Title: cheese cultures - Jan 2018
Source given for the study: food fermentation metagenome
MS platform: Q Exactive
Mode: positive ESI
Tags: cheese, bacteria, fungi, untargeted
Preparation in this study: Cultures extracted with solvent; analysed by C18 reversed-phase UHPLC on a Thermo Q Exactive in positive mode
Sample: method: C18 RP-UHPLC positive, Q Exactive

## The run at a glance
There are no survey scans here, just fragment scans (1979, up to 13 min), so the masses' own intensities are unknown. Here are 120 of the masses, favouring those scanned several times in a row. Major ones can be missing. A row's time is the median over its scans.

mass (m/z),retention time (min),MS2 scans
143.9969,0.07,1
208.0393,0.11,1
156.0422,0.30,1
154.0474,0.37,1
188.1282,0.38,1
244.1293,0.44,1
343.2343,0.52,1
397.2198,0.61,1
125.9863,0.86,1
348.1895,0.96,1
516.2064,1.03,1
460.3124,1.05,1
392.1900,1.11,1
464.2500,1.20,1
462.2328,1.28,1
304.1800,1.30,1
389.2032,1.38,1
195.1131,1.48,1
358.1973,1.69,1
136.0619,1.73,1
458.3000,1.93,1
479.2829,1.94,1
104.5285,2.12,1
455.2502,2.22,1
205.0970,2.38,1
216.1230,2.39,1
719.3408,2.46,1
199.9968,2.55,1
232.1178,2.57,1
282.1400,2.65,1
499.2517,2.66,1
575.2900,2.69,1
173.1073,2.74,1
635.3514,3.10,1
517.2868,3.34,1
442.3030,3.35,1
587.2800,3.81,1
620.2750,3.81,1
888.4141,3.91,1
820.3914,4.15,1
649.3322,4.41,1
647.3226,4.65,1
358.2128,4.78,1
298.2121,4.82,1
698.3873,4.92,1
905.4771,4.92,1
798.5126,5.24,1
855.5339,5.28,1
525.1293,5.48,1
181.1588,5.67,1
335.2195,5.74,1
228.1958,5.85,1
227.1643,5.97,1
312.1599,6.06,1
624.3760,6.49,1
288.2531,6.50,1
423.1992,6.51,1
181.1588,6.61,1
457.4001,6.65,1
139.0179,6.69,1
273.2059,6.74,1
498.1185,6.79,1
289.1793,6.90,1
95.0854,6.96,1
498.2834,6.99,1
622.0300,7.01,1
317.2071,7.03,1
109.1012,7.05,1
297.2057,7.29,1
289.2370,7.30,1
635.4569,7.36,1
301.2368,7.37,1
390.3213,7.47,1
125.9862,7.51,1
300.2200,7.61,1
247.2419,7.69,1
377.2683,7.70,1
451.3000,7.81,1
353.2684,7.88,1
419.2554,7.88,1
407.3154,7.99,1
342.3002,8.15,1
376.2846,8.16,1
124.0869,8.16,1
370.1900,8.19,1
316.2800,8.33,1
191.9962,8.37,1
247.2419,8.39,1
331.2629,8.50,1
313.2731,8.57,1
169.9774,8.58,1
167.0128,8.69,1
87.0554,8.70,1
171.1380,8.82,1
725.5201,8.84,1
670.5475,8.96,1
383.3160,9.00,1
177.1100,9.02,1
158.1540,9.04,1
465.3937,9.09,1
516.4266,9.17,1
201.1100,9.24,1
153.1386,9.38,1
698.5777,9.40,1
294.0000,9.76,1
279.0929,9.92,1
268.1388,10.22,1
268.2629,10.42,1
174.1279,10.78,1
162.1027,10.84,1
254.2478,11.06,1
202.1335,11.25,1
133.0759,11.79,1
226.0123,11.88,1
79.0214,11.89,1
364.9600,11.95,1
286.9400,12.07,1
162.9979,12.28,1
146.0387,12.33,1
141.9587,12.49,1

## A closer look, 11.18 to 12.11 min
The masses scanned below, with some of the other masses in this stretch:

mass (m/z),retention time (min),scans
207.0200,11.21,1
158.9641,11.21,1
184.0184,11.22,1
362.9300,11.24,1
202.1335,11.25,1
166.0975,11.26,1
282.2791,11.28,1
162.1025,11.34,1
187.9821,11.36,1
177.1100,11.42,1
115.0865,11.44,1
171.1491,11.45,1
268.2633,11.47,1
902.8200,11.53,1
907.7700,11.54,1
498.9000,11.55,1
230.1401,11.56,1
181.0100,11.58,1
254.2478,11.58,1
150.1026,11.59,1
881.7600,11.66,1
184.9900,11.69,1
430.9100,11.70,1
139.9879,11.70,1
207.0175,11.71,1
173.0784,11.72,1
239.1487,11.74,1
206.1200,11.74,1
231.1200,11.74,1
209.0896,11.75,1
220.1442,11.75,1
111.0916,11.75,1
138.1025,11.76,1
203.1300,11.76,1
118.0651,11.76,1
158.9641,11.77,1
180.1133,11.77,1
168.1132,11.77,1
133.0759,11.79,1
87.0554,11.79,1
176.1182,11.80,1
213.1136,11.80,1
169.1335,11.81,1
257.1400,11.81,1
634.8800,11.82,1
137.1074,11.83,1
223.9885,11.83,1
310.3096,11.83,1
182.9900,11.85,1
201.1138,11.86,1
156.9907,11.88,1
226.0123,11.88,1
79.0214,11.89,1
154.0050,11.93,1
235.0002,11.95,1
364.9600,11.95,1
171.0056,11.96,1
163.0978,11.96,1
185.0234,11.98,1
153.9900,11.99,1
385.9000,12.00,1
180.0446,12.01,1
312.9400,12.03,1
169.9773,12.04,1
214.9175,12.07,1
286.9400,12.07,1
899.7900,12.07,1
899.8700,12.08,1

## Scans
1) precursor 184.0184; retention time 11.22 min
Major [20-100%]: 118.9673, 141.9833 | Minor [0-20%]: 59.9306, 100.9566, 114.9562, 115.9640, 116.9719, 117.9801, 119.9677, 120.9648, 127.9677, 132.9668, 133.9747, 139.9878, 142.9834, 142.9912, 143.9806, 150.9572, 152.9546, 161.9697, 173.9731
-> Likely inorganic or metal-containing ion. Estimated probability 0.80.

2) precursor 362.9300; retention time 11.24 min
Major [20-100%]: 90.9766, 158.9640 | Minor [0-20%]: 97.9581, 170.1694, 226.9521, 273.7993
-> Likely salt cluster ion. Estimated probability 0.97.

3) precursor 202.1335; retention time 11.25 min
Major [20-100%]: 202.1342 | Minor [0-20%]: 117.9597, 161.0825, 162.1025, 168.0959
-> Composition C12H16N3+; not identified further. This scan alone may not settle the call.

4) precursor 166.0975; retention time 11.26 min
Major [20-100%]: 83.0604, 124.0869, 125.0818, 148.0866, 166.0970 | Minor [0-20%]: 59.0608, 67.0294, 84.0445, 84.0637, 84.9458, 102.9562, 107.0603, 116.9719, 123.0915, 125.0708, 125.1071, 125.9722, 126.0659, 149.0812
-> C8H12N3O+; most likely C8H11N3O as [M+H]+. No structure assigned. Estimated probability 0.87.
Ranked candidates for C8H11N3O [M+H]+: N-(2,5-dimethylpyrimidin-4-yl)acetamide, CC(=O)Nc1nc(C)ncc1C (in silico) 9% | CC(=O)Nc1cnc(C)nc1C (in silico) 4% | CC(=O)Nc1nc(C)cnc1C (in silico) 4% | none of these 83%
Fragment ions: 59.0608 C2H7N2+ | 83.0604 C4H7N2+ | 84.0445 C4H6NO+ | 107.0603 C6H7N2+ | 123.0915 C7H11N2+ | 124.0869 C6H10N3+ | 125.0708 C6H9N2O+ | 148.0866 C8H10N3+ | 166.0970 precursor

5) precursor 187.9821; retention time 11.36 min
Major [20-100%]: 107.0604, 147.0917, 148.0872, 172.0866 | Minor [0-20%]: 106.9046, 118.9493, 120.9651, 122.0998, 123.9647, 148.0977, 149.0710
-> Not annotated.

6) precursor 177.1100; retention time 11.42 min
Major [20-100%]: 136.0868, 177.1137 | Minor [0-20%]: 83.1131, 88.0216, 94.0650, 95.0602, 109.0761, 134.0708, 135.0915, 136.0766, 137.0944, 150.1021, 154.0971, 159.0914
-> Fragments with one fitting formula: 109.0761 C6H9N2+, 95.0602 C5H7N2+, 94.0650 C6H8N+.

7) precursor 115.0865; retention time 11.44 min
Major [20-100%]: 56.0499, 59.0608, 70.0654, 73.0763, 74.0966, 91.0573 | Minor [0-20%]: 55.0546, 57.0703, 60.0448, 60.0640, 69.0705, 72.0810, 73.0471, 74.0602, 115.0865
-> C5H11N2O+; most likely C5H10N2O as [M+H]+. No structure assigned. Estimated probability 0.87.
Ranked candidates for C5H10N2O [M+H]+: N-(1-aminopropylidene)acetamide, CCC(N)=NC(C)=O 8% | N-ethanimidoyl-N-methylacetamide, CC(=N)N(C)C(C)=O 5% | none of these 87%
Fragment ions: 56.0499 C3H6N+ | 59.0608 C2H7N2+ | 60.0448 C2H6NO+ | 70.0654 C4H8N+ | 72.0810 C4H10N+ | 73.0763 C3H9N2+ | 74.0602 C3H8NO+ | 115.0865 precursor

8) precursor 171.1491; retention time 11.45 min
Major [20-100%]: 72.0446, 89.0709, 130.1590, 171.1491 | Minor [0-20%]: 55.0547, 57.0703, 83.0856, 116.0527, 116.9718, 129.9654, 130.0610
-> Tentatively 3-Cyclohexyl-1,1-dimethylurea, CN(C)C(=O)NC1CCCCC1 (C9H18N2O, [M+H]+). Estimated probability 0.54.
Ranked candidates for C9H18N2O [M+H]+: 3-Cyclohexyl-1,1-dimethylurea, CN(C)C(=O)NC1CCCCC1 54% | none of these 46%
Fragment ions: 57.0703 C4H9+ | 72.0446 C3H6NO+ | 83.0856 C6H11+ | 89.0709 C3H9N2O+ | 171.1491 precursor

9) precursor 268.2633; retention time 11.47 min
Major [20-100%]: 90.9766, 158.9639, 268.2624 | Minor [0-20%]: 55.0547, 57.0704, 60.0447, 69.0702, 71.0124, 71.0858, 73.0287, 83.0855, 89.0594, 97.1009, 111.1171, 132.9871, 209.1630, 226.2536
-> Ion formula probably C17H34NO+. The call may need more than this one scan. Some main peaks are unassigned, so the spectrum may be mixed.

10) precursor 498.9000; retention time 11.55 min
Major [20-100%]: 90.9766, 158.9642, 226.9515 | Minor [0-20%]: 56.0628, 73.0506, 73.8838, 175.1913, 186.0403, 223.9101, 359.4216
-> Likely salt cluster ion. Estimated probability 0.96.

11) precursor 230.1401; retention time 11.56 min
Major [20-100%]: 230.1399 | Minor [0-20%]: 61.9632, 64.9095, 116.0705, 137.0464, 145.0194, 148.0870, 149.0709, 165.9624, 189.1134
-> Composition C12H16N5+; not identified further. This scan alone may not settle the call.

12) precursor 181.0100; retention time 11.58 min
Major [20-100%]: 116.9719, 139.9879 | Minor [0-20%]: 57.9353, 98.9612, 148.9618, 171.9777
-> Likely inorganic or metal-containing ion. Estimated probability 0.80.

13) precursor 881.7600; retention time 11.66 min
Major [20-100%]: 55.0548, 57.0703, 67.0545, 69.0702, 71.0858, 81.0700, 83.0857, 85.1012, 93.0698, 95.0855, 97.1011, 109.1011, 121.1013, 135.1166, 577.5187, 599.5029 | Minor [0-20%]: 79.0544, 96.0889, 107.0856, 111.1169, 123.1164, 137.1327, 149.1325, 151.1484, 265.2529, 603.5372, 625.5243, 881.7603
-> C55H102NaO6+; most likely C55H102O6 as [M+Na]+. No structure assigned. Estimated probability 0.89. Likely class: Glycerolipids.
Fragment ions: 55.0548 C4H7+ | 57.0703 C4H9+ | 67.0545 C5H7+ | 69.0702 C5H9+ | 71.0858 C5H11+ | 79.0544 C6H7+ | 81.0700 C6H9+ | 83.0857 C6H11+ | 85.1012 C6H13+ | 93.0698 C7H9+ | 95.0855 C7H11+ | 97.1011 C7H13+ | 107.0856 C8H11+ | 109.1011 C8H13+ | 111.1169 C8H15+ | 121.1013 C9H13+ | 123.1164 C9H15+ | 135.1166 C10H15+ | 137.1327 C10H17+ | 149.1325 C11H17+ | 151.1484 C11H19+ | 265.2529 C18H33O+ | 603.5372 C39H71O4+ | 881.7603 precursor

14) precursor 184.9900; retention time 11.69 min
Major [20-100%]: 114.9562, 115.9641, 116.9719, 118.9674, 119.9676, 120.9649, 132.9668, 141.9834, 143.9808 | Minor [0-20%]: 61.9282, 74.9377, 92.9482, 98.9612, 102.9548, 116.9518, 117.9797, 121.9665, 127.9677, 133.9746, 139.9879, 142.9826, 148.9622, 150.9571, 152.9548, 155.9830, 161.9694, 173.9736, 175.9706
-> Likely inorganic or metal-containing ion. Estimated probability 0.80.

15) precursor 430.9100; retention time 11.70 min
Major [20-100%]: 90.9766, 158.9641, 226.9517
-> Likely salt cluster ion. Estimated probability 0.80.

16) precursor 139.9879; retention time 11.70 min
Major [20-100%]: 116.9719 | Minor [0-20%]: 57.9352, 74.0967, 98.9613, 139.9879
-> Reads as nickel adduct ion (NiC4H6N2+). Estimated probability 0.60.

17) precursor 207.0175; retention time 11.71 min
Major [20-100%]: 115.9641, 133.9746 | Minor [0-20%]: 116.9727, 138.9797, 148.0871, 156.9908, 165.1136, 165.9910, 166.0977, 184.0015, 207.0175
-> Likely inorganic or metal-containing ion. This scan alone may not settle the call. Estimated probability 0.78.

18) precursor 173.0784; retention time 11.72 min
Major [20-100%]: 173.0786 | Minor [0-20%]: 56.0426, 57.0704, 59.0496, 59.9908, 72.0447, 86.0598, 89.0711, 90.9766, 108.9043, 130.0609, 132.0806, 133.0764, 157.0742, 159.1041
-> Ion formula probably C6H14NaO4+.

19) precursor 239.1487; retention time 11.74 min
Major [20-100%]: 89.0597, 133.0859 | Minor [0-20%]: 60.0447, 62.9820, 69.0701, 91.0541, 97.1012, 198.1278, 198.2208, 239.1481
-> [M+H]+ of C10H22O6; probably pentaethylene glycol, OCCOCCOCCOCCOCCO or a near isomer. Estimated probability 0.81. Likely class: Organooxygen compounds.
Ranked candidates for C10H22O6 [M+H]+: pentaethylene glycol, OCCOCCOCCOCCOCCO 43% | none of these 57%
Fragment ions: 69.0701 C5H9+ | 89.0597 C4H9O2+ | 91.0541 C7H7+ | 133.0859 C6H13O3+ | 239.1481 precursor

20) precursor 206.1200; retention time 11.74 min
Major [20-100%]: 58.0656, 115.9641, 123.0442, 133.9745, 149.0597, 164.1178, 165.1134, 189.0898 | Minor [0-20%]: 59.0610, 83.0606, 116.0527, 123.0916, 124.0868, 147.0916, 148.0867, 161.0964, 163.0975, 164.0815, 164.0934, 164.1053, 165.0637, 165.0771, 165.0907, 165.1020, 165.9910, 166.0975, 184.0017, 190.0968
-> Fragments with one fitting formula: 58.0656 C3H8N+.

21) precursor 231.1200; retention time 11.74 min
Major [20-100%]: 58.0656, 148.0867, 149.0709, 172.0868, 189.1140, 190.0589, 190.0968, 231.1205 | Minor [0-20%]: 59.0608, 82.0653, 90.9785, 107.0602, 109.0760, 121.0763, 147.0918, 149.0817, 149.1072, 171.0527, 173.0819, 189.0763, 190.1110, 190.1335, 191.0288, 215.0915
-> Fragments with one fitting formula: 149.1072 C9H13N2+, 148.0867 C8H10N3+, 147.0918 C9H11N2+, 121.0763 C7H9N2+, 109.0760 C6H9N2+, 107.0602 C6H7N2+, 82.0653 C5H8N+.

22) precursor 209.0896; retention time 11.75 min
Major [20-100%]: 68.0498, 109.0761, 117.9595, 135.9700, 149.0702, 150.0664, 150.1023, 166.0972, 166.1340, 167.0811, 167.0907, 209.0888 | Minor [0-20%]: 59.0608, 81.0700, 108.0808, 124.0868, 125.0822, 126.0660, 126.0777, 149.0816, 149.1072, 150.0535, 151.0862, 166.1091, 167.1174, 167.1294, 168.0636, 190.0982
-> Composition C8H14N2NaO3+; not identified further. This ion alone may not settle the call.

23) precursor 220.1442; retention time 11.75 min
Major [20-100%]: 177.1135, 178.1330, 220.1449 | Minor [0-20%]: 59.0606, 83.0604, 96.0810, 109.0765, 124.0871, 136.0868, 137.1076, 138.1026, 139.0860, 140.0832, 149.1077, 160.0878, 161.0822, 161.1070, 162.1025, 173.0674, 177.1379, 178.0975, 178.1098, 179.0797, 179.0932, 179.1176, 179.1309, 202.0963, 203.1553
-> C12H18N3O+; most likely C12H17N3O as [M+H]+. No structure assigned. This scan alone may not settle the call. Estimated probability 0.78.
Fragment ions: 59.0606 C2H7N2+ | 83.0604 C4H7N2+ | 96.0810 C6H10N+ | 109.0765 C6H9N2+ | 124.0871 C6H10N3+ | 136.0868 C7H10N3+ | 137.1076 C8H13N2+ | 138.1026 C7H12N3+ | 139.0860 C7H11N2O+ | 149.1077 C9H13N2+ | 160.0878 C9H10N3+ | 161.1070 C10H13N2+ | 162.1025 C9H12N3+ | 177.1379 C11H17N2+ | 178.0975 C9H12N3O+ | 178.1098 C10H14N2O+• | 178.1330 C10H16N3+ | 179.1176 C10H15N2O+ | 220.1449 precursor

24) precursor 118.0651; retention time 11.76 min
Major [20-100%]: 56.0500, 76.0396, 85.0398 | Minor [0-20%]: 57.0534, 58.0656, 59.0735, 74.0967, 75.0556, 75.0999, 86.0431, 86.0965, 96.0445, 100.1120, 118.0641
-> Ion formula probably C8H8N+.

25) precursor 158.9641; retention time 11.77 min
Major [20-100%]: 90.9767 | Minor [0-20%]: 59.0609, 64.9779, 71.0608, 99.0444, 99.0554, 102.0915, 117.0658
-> Likely salt cluster ion. Estimated probability 0.80.

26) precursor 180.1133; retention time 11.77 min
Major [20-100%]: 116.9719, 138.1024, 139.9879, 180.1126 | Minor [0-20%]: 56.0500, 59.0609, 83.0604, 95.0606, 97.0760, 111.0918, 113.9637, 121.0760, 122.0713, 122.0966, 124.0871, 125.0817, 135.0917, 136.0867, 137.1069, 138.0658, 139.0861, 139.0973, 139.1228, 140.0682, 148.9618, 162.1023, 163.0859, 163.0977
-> Composition C9H14N3O+; not identified further. This scan alone may not settle the call.

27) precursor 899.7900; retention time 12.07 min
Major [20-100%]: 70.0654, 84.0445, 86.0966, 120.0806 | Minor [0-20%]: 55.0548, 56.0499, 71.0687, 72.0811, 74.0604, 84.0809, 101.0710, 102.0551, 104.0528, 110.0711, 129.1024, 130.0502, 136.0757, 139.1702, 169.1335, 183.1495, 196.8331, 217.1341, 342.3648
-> Fragments with one fitting formula: 169.1335 C9H17N2O+, 136.0757 C8H10NO+, 129.1024 C6H13N2O+, 120.0806 C8H10N+, 102.0551 C4H8NO2+, 101.0710 C4H9N2O+, 86.0966 C5H12N+, 84.0809 C5H10N+, 84.0445 C4H6NO+, 74.0604 C3H8NO+, 72.0811 C4H10N+, 70.0654 C4H8N+, 56.0499 C3H6N+. Often a marker: 136.0757 (tyrosine immonium), 120.0806 (phenylalanine immonium), 86.0966 (leucine or isoleucine immonium); isomers are possible.

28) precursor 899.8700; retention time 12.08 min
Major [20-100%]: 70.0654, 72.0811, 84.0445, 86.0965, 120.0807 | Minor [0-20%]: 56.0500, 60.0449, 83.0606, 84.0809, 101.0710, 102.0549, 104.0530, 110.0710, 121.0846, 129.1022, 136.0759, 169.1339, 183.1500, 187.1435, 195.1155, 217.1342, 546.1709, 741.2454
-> Fragments with one fitting formula: 169.1339 C9H17N2O+, 136.0759 C8H10NO+, 129.1022 C6H13N2O+, 120.0807 C8H10N+, 110.0710 C5H8N3+, 101.0710 C4H9N2O+, 86.0965 C5H12N+, 84.0809 C5H10N+, 84.0445 C4H6NO+, 72.0811 C4H10N+, 70.0654 C4H8N+, 56.0500 C3H6N+. Often a marker: 136.0759 (tyrosine immonium), 120.0807 (phenylalanine immonium), 86.0965 (leucine or isoleucine immonium); isomers are possible.

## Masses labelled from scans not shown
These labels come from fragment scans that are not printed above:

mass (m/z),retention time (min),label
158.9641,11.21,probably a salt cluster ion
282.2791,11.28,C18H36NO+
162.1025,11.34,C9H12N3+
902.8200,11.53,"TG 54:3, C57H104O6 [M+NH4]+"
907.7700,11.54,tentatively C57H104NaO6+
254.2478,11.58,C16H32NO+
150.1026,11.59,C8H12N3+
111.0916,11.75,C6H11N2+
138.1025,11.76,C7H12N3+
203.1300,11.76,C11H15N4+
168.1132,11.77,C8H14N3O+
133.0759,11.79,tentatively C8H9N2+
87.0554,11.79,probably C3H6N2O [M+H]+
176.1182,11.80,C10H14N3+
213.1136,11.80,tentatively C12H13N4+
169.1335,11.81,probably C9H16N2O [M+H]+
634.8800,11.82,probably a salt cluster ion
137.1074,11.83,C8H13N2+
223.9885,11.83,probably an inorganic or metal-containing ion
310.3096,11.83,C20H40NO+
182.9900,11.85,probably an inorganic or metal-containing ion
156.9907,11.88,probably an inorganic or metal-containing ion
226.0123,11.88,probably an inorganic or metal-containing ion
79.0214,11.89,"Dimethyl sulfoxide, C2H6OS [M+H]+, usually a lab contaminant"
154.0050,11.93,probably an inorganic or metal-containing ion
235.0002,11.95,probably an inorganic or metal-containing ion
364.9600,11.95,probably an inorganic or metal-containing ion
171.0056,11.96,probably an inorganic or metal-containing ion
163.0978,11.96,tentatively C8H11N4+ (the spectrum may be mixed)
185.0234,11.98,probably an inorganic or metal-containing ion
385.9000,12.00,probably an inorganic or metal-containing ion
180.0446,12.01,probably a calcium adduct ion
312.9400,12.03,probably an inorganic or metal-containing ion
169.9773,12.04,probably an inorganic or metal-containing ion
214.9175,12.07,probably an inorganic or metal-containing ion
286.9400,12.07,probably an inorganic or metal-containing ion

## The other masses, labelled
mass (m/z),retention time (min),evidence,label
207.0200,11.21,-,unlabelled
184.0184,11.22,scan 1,probably an inorganic or metal-containing ion
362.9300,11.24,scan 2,probably a salt cluster ion
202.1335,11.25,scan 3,probably C12H16N3+
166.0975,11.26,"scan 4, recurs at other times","probably C8H11N3O [M+H]+ (perhaps background, or a peak's tail)"
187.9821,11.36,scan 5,unlabelled
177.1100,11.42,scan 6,unlabelled
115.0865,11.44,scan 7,probably C5H10N2O [M+H]+
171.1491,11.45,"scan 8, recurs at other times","tentatively 3-Cyclohexyl-1,1-dimethylurea, C9H18N2O [M+H]+ (perhaps background, or a peak's tail)"
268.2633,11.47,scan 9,tentatively C17H34NO+ (the spectrum may be mixed)
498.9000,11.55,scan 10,probably a salt cluster ion
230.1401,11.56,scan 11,probably C12H16N5+
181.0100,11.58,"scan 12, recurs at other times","probably an inorganic or metal-containing ion (perhaps background, or a peak's tail)"
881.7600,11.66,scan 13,probably C55H102O6 [M+Na]+
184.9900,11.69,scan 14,probably an inorganic or metal-containing ion
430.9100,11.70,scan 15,probably a salt cluster ion
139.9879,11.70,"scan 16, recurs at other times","probably a nickel adduct ion (perhaps background, or a peak's tail)"
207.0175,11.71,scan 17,probably an inorganic or metal-containing ion
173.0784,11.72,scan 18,tentatively C6H14NaO4+
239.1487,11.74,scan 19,"likely pentaethylene glycol or an isomer, C10H22O6 [M+H]+, usually a lab contaminant"
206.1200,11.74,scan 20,unlabelled
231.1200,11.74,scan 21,unlabelled
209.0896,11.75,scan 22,probably C8H14N2NaO3+
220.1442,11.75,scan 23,probably C12H17N3O [M+H]+
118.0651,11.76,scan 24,tentatively C8H8N+
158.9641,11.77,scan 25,probably a salt cluster ion
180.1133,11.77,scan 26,probably C9H14N3O+
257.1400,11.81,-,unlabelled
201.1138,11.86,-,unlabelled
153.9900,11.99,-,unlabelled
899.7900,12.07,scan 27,unlabelled
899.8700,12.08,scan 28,unlabelled